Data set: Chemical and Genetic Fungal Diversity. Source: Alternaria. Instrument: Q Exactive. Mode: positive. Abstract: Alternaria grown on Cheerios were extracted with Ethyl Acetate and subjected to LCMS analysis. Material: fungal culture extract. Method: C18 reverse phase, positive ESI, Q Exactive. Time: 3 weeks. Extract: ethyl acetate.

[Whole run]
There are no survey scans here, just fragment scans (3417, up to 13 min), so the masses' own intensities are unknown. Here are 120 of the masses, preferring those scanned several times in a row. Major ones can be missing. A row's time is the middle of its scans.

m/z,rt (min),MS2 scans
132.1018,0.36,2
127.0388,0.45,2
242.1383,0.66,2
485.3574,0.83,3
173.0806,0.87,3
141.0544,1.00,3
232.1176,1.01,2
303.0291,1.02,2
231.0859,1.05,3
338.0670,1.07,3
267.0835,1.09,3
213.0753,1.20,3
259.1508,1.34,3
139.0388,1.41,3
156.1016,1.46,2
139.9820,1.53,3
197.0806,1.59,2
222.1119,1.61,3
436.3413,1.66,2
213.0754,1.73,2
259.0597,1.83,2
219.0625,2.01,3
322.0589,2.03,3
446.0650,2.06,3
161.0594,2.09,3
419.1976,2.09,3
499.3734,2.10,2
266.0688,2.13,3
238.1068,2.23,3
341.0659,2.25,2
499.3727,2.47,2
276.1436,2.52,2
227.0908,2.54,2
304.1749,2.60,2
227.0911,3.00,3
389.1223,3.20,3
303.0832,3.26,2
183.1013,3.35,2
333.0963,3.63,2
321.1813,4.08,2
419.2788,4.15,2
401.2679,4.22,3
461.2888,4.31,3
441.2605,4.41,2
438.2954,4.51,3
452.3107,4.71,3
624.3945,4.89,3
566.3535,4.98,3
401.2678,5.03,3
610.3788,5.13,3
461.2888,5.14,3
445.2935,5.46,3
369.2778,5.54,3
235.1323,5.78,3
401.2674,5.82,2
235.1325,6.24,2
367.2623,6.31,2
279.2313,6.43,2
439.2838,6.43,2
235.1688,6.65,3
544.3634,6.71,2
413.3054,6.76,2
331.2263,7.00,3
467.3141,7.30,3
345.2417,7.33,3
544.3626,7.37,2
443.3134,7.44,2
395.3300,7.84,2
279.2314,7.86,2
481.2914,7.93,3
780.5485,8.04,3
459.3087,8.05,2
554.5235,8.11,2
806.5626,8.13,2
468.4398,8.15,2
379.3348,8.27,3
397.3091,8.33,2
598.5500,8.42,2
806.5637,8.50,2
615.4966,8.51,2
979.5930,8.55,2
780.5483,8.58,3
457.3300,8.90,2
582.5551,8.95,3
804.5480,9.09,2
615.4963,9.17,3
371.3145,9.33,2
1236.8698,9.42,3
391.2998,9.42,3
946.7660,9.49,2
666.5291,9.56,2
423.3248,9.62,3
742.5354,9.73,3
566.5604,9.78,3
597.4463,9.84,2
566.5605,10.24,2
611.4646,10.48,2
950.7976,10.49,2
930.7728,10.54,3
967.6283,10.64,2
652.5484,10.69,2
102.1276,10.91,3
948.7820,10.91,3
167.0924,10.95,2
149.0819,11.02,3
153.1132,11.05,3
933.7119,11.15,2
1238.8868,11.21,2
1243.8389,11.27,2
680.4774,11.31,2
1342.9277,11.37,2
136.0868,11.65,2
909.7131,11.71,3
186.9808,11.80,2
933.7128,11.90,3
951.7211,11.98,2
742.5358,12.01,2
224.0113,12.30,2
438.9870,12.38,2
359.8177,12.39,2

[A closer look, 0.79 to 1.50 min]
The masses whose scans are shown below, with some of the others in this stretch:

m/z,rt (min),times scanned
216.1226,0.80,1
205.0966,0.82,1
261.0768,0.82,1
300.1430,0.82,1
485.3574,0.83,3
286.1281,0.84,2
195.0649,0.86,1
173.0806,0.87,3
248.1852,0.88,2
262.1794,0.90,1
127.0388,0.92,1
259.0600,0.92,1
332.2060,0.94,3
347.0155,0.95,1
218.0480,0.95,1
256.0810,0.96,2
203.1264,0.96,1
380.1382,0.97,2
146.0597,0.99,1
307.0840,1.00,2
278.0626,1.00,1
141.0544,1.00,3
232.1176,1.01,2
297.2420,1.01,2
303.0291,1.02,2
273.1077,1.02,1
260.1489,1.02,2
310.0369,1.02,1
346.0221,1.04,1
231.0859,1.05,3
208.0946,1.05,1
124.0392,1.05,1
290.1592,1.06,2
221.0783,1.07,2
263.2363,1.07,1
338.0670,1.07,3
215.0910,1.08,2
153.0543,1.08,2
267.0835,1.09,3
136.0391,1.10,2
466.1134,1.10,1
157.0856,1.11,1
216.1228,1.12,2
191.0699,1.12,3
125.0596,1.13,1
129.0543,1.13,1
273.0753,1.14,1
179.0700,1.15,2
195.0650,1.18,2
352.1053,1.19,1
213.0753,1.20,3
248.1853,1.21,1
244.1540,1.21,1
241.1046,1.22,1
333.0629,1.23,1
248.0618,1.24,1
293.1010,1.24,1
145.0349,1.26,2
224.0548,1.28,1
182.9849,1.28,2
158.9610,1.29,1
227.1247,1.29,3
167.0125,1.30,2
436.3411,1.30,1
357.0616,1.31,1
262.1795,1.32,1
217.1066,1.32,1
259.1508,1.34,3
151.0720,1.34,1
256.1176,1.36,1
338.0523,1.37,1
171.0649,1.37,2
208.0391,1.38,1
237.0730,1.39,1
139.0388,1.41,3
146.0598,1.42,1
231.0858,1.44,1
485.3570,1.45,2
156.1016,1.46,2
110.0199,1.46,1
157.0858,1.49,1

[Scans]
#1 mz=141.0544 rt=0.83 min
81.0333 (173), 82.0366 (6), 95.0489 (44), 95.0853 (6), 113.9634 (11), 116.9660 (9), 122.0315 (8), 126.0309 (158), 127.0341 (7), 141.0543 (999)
Ion formula C7H9O3+; adduct and structure open. Confidence 1.00.
Peak formulas, by exact mass: m/z 81.0333 C5H5O+ (C2H4O2 lost); m/z 95.0489 C6H7O+ (CH2O2 lost); m/z 126.0309 C6H6O3+•; m/z 141.0543 C7H9O3+ (precursor)

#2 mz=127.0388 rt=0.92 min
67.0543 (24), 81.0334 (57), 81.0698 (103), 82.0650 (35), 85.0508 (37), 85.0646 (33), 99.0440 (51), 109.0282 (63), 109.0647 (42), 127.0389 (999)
Ion formula C6H7O3+; adduct and structure open.

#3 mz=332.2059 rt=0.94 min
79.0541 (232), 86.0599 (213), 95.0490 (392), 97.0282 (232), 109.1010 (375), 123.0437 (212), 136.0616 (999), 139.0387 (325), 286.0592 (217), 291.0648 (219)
Ion formula probably C16H30NO6+. This scan alone may not settle the call. Confidence 0.77.
Peak formulas, by exact mass: m/z 79.0541 C6H7+; m/z 95.0490 C6H7O+; m/z 97.0282 C5H5O2+; m/z 109.1010 C8H13+; m/z 123.0437 C7H7O2+; m/z 139.0387 C7H7O3+

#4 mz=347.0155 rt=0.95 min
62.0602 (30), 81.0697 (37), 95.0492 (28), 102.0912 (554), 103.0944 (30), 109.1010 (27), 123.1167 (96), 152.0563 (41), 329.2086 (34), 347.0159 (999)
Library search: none. Formula: undetermined. Low-mass fragments fit 123.1167 C9H15+, 102.0912 C5H12NO+, 95.0492 C6H7O+, 81.0697 C6H9+, 62.0602 C2H8NO+.

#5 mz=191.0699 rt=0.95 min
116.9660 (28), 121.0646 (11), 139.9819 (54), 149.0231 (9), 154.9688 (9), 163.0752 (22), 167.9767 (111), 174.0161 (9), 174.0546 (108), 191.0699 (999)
Ion formula probably C11H11O3+. This scan alone may not settle the call.

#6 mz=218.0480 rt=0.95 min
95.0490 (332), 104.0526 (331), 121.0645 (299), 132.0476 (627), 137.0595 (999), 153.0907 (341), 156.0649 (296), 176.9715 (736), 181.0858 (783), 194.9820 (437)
Ion formula probably C8H12NO4S+. This scan alone may not settle the call. Confidence 0.71.
Peak formulas, by exact mass: m/z 95.0490 C6H7O+; m/z 104.0526 C4H10NS+; m/z 121.0645 C8H9O+ (H3NO3S lost); m/z 132.0476 C5H10NOS+ (C3H2O3 lost); m/z 137.0595 C8H9O2+ (H3NO2S lost); m/z 156.0649 C7H10NO3+ (CH2OS lost)

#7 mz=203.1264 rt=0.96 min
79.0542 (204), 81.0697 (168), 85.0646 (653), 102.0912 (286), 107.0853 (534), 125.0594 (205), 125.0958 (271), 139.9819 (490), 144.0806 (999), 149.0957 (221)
Likely formula C10H18O4 ([M+H]+, ion C10H19O4+). Confidence 0.85.
Peak formulas, by exact mass: m/z 79.0542 C6H7+; m/z 81.0697 C6H9+; m/z 85.0646 C5H9O+; m/z 107.0853 C8H11+; m/z 125.0594 C7H9O2+; m/z 125.0958 C8H13O+ (C2H6O3 lost); m/z 149.0957 C10H13O+ (3 H2O lost)

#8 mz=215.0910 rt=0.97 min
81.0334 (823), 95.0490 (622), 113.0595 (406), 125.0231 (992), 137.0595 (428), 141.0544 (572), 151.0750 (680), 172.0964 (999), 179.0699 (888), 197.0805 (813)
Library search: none. Formula: undetermined. Mass differences fit H2O to 197.0805, 2 H2O to 179.0699, CH2O2 + H2O to 151.0750. Low-mass fragments fit 141.0544 C7H9O3+, 137.0595 C8H9O2+, 125.0231 C6H5O3+, 113.0595 C6H9O2+, 95.0490 C6H7O+, 81.0334 C5H5O+.

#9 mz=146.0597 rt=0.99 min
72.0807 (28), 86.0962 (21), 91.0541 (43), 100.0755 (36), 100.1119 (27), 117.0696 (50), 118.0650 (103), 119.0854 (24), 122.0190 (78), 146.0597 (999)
Ion formula C9H8NO+; adduct and structure open.

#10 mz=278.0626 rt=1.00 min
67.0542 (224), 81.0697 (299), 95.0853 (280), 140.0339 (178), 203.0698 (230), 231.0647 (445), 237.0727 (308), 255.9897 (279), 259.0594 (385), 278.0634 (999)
Ion formula C11H13NNaO6+; adduct and structure open. This ion alone may not settle the call.

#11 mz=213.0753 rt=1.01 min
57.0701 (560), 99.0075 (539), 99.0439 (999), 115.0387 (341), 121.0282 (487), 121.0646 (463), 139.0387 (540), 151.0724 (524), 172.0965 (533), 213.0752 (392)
Ion formula C10H13O5+; adduct and structure open. Confidence 0.99.
Structure candidates for C10H12O5 [M+H]+, most likely first: Prohexadione, CCC(=O)C1C(=O)CC(C(=O)O)CC1=O, p=0.11; other, p=0.89
Peak formulas, by exact mass: m/z 57.0701 C4H9+; m/z 99.0075 C4H3O3+; m/z 99.0439 C5H7O2+; m/z 115.0387 C5H7O3+ (C5H6O2 lost); m/z 121.0282 C7H5O2+ (C3H8O3 lost); m/z 121.0646 C8H9O+ (C2H4O4 lost); m/z 139.0387 C7H7O3+ (C3H6O2 lost); m/z 213.0752 C10H13O5+ (precursor)

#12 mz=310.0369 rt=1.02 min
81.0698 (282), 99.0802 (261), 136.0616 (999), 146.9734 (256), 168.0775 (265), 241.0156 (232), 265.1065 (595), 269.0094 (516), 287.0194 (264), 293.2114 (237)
Likely iron adduct ion: FeC12H16NO5+. This scan alone may not settle the call. Confidence 0.72.

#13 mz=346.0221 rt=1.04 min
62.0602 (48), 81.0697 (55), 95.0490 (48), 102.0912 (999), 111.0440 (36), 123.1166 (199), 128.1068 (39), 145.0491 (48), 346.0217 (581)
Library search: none. Formula: undetermined. Low-mass fragments fit 123.1166 C9H15+, 102.0912 C5H12NO+, 81.0697 C6H9+.

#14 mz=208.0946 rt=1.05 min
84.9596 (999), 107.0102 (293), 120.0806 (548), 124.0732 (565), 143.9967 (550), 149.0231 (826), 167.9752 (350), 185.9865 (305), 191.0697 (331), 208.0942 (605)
Ion formula probably C9H15NNaO3+. This ion alone may not settle the call.

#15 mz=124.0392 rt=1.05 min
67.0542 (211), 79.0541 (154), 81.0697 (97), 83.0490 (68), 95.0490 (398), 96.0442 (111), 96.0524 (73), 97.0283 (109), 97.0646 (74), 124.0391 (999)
Ion formula C6H6NO2+; adduct and structure open. This scan alone may not settle the call.

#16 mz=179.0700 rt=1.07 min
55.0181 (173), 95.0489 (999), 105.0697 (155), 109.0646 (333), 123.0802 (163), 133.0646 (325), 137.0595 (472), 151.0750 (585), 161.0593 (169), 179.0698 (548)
Ion formula C10H11O3+; adduct and structure open. Confidence 1.00.
Peak formulas, by exact mass: m/z 55.0181 C3H3O+; m/z 95.0489 C6H7O+ (C4H4O2 lost); m/z 105.0697 C8H9+ (C2H2O3 lost); m/z 109.0646 C7H9O+ (C3H2O2 lost); m/z 123.0802 C8H11O+ (C2O2 lost); m/z 133.0646 C9H9O+ (CH2O2 lost); m/z 137.0595 C8H9O2+ (C2H2O lost); m/z 151.0750 C9H11O2+ (CO lost); m/z 161.0593 C10H9O2+ (H2O lost); m/z 179.0698 C10H11O3+ (precursor)

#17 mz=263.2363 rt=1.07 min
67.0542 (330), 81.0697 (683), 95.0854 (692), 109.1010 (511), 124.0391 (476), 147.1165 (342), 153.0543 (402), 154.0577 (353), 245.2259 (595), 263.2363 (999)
Ion formula C18H31O+; adduct and structure open. Confidence 1.00.
Peak formulas, by exact mass: m/z 67.0542 C5H7+; m/z 81.0697 C6H9+; m/z 95.0854 C7H11+; m/z 109.1010 C8H13+; m/z 147.1165 C11H15+; m/z 245.2259 C18H29+ (H2O lost); m/z 263.2363 C18H31O+ (precursor)

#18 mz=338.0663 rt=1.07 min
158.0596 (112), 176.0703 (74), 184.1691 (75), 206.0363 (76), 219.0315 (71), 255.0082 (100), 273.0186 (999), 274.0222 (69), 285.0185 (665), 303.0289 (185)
Likely formula C12H14Cl2N2O4 ([M+NH4]+, ion C12H18Cl2N3O4+). Confidence 0.86.
Structure candidates for C12H14Cl2N2O4 [M+NH4]+, most likely first: NC(=O)c1ccc(C(O)C(CO)NC(=O)C(Cl)Cl)cc1, p=0.18; O=CNc1ccc(C(O)C(CO)NC(=O)C(Cl)Cl)cc1 (in silico), p=0.12; other, p=0.70
Peak formulas, by exact mass: m/z 158.0596 C10H8NO+; m/z 176.0703 C10H10NO2+; m/z 206.0363 C11H9ClNO+; m/z 219.0315 C11H8ClN2O+; m/z 255.0082 C11H9Cl2N2O+; m/z 273.0186 C11H11Cl2N2O2+; m/z 285.0185 C12H11Cl2N2O2+ (2 H2O + NH3 lost); m/z 303.0289 C12H13Cl2N2O3+ (H2O + NH3 lost)

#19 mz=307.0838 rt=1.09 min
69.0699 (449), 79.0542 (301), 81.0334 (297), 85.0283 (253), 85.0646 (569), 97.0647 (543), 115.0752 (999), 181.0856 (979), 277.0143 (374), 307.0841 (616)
Ion formula probably C12H19O7S+. This ion alone may not settle the call. Confidence 0.79.
Peak formulas, by exact mass: m/z 69.0699 C5H9+; m/z 79.0542 C6H7+; m/z 81.0334 C5H5O+; m/z 85.0283 C4H5O2+; m/z 85.0646 C5H9O+; m/z 97.0647 C6H9O+; m/z 115.0752 C6H11O2+; m/z 181.0856 C10H13O3+; m/z 307.0841 C12H19O7S+ (precursor)

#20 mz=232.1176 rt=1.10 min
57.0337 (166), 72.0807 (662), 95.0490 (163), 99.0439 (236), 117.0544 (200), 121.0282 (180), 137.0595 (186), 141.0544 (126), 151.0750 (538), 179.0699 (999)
Ion formula C10H18NO5+; adduct and structure open. Confidence 1.00.
Peak formulas, by exact mass: m/z 57.0337 C3H5O+; m/z 95.0490 C6H7O+; m/z 99.0439 C5H7O2+; m/z 117.0544 C5H9O3+; m/z 121.0282 C7H5O2+; m/z 137.0595 C8H9O2+; m/z 141.0544 C7H9O3+ (C3H9NO2 lost); m/z 151.0750 C9H11O2+; m/z 179.0699 C10H11O3+ (2 H2O + NH3 lost)

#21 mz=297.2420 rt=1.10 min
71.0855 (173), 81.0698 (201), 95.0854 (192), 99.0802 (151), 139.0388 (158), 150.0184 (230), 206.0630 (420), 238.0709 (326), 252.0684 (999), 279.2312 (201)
Ion formula C18H33O3+; adduct and structure open. Much of the strong signal is not assigned to this ion.

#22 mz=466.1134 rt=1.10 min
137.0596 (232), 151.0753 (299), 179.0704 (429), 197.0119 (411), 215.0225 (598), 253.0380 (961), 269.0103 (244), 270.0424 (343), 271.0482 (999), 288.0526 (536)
Likely metal adduct ion. Confidence 0.58.

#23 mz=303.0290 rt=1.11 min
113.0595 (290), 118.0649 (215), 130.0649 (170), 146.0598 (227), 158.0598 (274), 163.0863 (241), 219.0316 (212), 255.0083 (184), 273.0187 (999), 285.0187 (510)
Elutes with scan 18, and together they fit one molecule, C12H14Cl2N2O4, as [M+NH4]+ there and [M+H-H2O]+ here. The ion is then C12H13Cl2N2O3+.
Peak formulas, by exact mass: m/z 113.0595 C6H9O2+; m/z 118.0649 C8H8N+; m/z 130.0649 C9H8N+; m/z 146.0598 C9H8NO+; m/z 158.0598 C10H8NO+; m/z 163.0863 C9H11N2O+; m/z 219.0316 C11H8ClN2O+; m/z 255.0083 C11H9Cl2N2O+ (CH4O2 lost); m/z 273.0187 C11H11Cl2N2O2+ (CH2O lost); m/z 285.0187 C12H11Cl2N2O2+ (H2O lost)

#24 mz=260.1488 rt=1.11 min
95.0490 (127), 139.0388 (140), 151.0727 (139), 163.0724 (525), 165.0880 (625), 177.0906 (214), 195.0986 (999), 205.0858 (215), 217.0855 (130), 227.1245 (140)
Ion formula probably C12H22NO5+. Much of the strong signal is not assigned to this ion.

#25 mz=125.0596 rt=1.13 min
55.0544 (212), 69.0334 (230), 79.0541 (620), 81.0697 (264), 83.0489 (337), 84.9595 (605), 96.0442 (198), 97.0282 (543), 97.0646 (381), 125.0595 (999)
Likely formula C7H8O2 ([M+H]+, ion C7H9O2+). Confidence 0.77.
Structure candidates for C7H8O2 [M+H]+, most likely first: Methylhydroquinone, Cc1cc(O)ccc1O, p=0.05; Gastrodigenin, OCc1ccc(O)cc1, p=0.04; 3-hydroxybenzyl alcohol, OCc1cccc(O)c1, p=0.04; other, p=0.87
Peak formulas, by exact mass: m/z 55.0544 C4H7+ (C3H2O2 lost); m/z 69.0334 C4H5O+ (C3H4O lost); m/z 79.0541 C6H7+ (CH2O2 lost); m/z 81.0697 C6H9+ (CO2 lost); m/z 83.0489 C5H7O+ (C2H2O lost); m/z 97.0282 C5H5O2+ (C2H4 lost); m/z 97.0646 C6H9O+ (CO lost); m/z 125.0595 C7H9O2+ (precursor)

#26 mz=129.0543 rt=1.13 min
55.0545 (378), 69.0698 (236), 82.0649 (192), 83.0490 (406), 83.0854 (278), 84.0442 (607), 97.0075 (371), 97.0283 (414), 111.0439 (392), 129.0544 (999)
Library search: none. Formula: undetermined. Mass differences fit H2O to 111.0439, CH4O to 97.0283, CH2O2 to 83.0490, C2H2O3 to 55.0545. Low-mass fragments fit 111.0439 C6H7O2+, 97.0283 C5H5O2+, 84.0442 C4H6NO+, 83.0490 C5H7O+, 69.0698 C5H9+, 55.0545 C4H7+. Possible markers: 84.0442 (glutamate or glutamine fragment).

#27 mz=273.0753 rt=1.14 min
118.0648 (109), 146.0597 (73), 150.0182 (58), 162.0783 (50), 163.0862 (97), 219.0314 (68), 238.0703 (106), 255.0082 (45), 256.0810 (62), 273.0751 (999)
Likely calcium adduct ion: CaC9H17N2O5+. Confidence 0.50.

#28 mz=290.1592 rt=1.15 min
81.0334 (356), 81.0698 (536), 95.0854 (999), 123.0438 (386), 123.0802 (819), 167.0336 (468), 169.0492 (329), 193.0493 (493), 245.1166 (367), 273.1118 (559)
Ion formula probably C13H24NO6+. Confidence 0.63.
Peak formulas, by exact mass: m/z 81.0334 C5H5O+; m/z 81.0698 C6H9+; m/z 95.0854 C7H11+; m/z 123.0438 C7H7O2+; m/z 123.0802 C8H11O+

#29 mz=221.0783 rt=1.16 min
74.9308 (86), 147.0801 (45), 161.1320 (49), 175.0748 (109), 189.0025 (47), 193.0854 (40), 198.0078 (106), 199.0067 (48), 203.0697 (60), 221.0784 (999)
Ion formula C10H14NaO4+; adduct and structure open. This ion alone may not settle the call.

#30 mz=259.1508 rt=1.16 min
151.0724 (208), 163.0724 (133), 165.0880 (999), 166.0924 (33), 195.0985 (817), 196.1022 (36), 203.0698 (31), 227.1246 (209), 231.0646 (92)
Likely formula C9H18N6O3 ([M+H]+, ion C9H19N6O3+). Confidence 0.97. Class: Triazines.
Structure candidates for C9H18N6O3 [M+H]+, most likely first: COCNc1nc(NCOC)nc(NCOC)n1, p=0.45; COCNc1nc(N)nc(N(COC)COC)n1, p=0.24; other, p=0.31
Peak formulas, by exact mass: m/z 163.0724 C6H7N6+; m/z 165.0880 C6H9N6+; m/z 195.0985 C7H11N6O+; m/z 227.1246 C8H15N6O2+ (CH4O lost)

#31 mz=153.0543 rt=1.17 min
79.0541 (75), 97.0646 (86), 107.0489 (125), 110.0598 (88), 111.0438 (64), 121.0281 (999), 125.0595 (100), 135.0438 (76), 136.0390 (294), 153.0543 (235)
Ion formula C8H9O3+; adduct and structure open. Confidence 1.00.
Peak formulas, by exact mass: m/z 79.0541 C6H7+ (C2H2O3 lost); m/z 97.0646 C6H9O+ (C2O2 lost); m/z 107.0489 C7H7O+ (CH2O2 lost); m/z 111.0438 C6H7O2+ (C2H2O lost); m/z 121.0281 C7H5O2+ (CH4O lost); m/z 125.0595 C7H9O2+ (CO lost); m/z 135.0438 C8H7O2+ (H2O lost); m/z 153.0543 C8H9O3+ (precursor)

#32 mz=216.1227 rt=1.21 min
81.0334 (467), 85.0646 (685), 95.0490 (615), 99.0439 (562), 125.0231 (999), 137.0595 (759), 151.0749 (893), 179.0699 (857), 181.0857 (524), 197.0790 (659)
Likely formula C10H14O4 ([M+NH4]+, ion C10H18NO4+). Confidence 0.98.
Peak formulas, by exact mass: m/z 81.0334 C5H5O+; m/z 85.0646 C5H9O+; m/z 95.0490 C6H7O+; m/z 99.0439 C5H7O2+; m/z 137.0595 C8H9O2+; m/z 151.0749 C9H11O2+; m/z 181.0857 C10H13O3+ (H2O + NH3 lost)

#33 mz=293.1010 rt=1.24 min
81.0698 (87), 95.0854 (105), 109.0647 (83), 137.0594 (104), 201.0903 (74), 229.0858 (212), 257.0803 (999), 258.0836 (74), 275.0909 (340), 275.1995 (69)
C15H16O6, [M+H]+: Altenuene or an isomer (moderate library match). C1C(O)C(O)C=C2c3cc(OC)cc(O)c3C(=O)OC12C.
Peak formulas, by exact mass: m/z 201.0903 C13H13O2+ (C2H4O4 lost); m/z 229.0858 C14H13O3+ (CH2O2 + H2O lost); m/z 257.0803 C15H13O4+ (2 H2O lost); m/z 275.0909 C15H15O5+ (H2O lost)

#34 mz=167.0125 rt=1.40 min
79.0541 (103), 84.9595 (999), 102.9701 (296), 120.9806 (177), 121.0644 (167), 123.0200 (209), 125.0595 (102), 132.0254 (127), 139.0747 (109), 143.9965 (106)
Likely calcium adduct ion: CaC5H7N2O2+. This scan alone may not settle the call. Confidence 0.87.

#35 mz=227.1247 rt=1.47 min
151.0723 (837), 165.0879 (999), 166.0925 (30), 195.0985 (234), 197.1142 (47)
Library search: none. Tentative formulas, best first: C10H20NaO4+ 0.10. Mass differences fit CH4O to 195.0985.

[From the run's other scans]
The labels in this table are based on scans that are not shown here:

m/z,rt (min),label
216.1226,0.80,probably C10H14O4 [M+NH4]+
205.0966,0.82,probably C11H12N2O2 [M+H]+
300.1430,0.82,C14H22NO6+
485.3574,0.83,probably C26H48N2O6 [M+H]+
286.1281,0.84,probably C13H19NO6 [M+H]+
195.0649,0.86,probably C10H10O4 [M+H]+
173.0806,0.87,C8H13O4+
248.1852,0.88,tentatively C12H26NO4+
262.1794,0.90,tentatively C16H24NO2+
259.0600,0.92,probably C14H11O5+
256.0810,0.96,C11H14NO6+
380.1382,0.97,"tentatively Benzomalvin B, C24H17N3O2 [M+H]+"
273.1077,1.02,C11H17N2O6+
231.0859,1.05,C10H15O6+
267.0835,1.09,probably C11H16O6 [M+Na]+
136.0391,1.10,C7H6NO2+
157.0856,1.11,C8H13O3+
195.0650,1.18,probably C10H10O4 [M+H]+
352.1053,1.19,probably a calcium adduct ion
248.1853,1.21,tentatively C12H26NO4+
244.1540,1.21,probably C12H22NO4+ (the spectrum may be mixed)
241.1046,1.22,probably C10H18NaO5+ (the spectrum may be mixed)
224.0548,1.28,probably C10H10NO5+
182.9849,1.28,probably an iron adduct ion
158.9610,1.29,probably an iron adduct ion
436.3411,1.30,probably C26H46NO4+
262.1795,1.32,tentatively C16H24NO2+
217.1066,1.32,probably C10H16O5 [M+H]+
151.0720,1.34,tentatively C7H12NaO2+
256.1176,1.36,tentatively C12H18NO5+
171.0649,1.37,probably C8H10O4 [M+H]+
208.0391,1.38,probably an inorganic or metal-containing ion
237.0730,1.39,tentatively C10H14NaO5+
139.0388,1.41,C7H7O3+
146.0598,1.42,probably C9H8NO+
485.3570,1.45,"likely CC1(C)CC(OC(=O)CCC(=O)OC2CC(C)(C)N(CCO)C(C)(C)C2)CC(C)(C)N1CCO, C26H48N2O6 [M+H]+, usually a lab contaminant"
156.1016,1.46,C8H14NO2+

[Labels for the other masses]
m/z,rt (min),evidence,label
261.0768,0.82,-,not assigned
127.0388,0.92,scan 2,probably C6H7O3+
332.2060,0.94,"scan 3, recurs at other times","tentatively C16H30NO6+ (perhaps background, or a peak's tail)"
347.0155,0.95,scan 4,not assigned
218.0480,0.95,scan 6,tentatively C8H12NO4S+
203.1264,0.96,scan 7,probably C10H18O4 [M+H]+
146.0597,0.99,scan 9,probably C9H8NO+
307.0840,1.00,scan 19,tentatively C12H19O7S+
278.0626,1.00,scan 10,probably C11H13NNaO6+
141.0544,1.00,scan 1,C7H9O3+
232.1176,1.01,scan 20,C10H18NO5+
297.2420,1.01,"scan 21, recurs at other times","probably C18H33O3+ (the spectrum may be mixed) (perhaps background, or a peak's tail)"
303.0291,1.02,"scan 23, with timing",probably [M+H-H2O]+ of the molecule that gives 338.0670 (C12H14Cl2N2O4)
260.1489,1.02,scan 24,tentatively C12H22NO5+ (the spectrum may be mixed)
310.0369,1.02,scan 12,probably an iron adduct ion
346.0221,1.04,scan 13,not assigned
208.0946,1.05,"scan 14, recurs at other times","tentatively C9H15NNaO3+ (perhaps background, or a peak's tail)"
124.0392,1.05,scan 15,probably C6H6NO2+
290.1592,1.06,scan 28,tentatively C13H24NO6+
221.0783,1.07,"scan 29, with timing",probably [M+Na]+ of the molecule that gives 216.1228 (C10H14O4)
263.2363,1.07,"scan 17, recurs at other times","C18H31O+ (perhaps background, or a peak's tail)"
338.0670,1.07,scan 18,probably C12H14Cl2N2O4 [M+NH4]+
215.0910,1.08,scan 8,not assigned
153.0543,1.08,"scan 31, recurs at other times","C8H9O3+ (perhaps background, or a peak's tail)"
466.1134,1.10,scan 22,probably a metal adduct ion
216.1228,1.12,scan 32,probably C10H14O4 [M+NH4]+
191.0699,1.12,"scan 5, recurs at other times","tentatively C11H11O3+ (perhaps background, or a peak's tail)"
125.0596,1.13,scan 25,probably C7H8O2 [M+H]+
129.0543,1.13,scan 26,not assigned
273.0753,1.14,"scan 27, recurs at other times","probably a calcium adduct ion (perhaps background, or a peak's tail)"
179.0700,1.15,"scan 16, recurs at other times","C10H11O3+ (perhaps background, or a peak's tail)"
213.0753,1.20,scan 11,C10H13O5+
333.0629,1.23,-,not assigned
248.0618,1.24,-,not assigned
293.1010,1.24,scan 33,"tentatively Altenuene or an isomer, C15H16O6 [M+H]+"
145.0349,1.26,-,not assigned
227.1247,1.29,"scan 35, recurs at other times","not assigned (perhaps background, or a peak's tail)"
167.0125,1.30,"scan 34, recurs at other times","probably a calcium adduct ion (perhaps background, or a peak's tail)"
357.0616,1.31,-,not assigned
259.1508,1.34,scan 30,probably C9H18N6O3 [M+H]+
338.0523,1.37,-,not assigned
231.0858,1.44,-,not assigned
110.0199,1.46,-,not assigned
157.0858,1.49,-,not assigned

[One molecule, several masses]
- At 1.07 min, 2 masses probably come from one molecule, C12H14Cl2N2O4: 338.0670 [M+NH4]+ and 303.0291 [M+H-H2O]+.
- At 1.12 min, 2 masses probably come from one molecule, C10H14O4: 216.1228 [M+NH4]+ and 221.0783 [M+Na]+.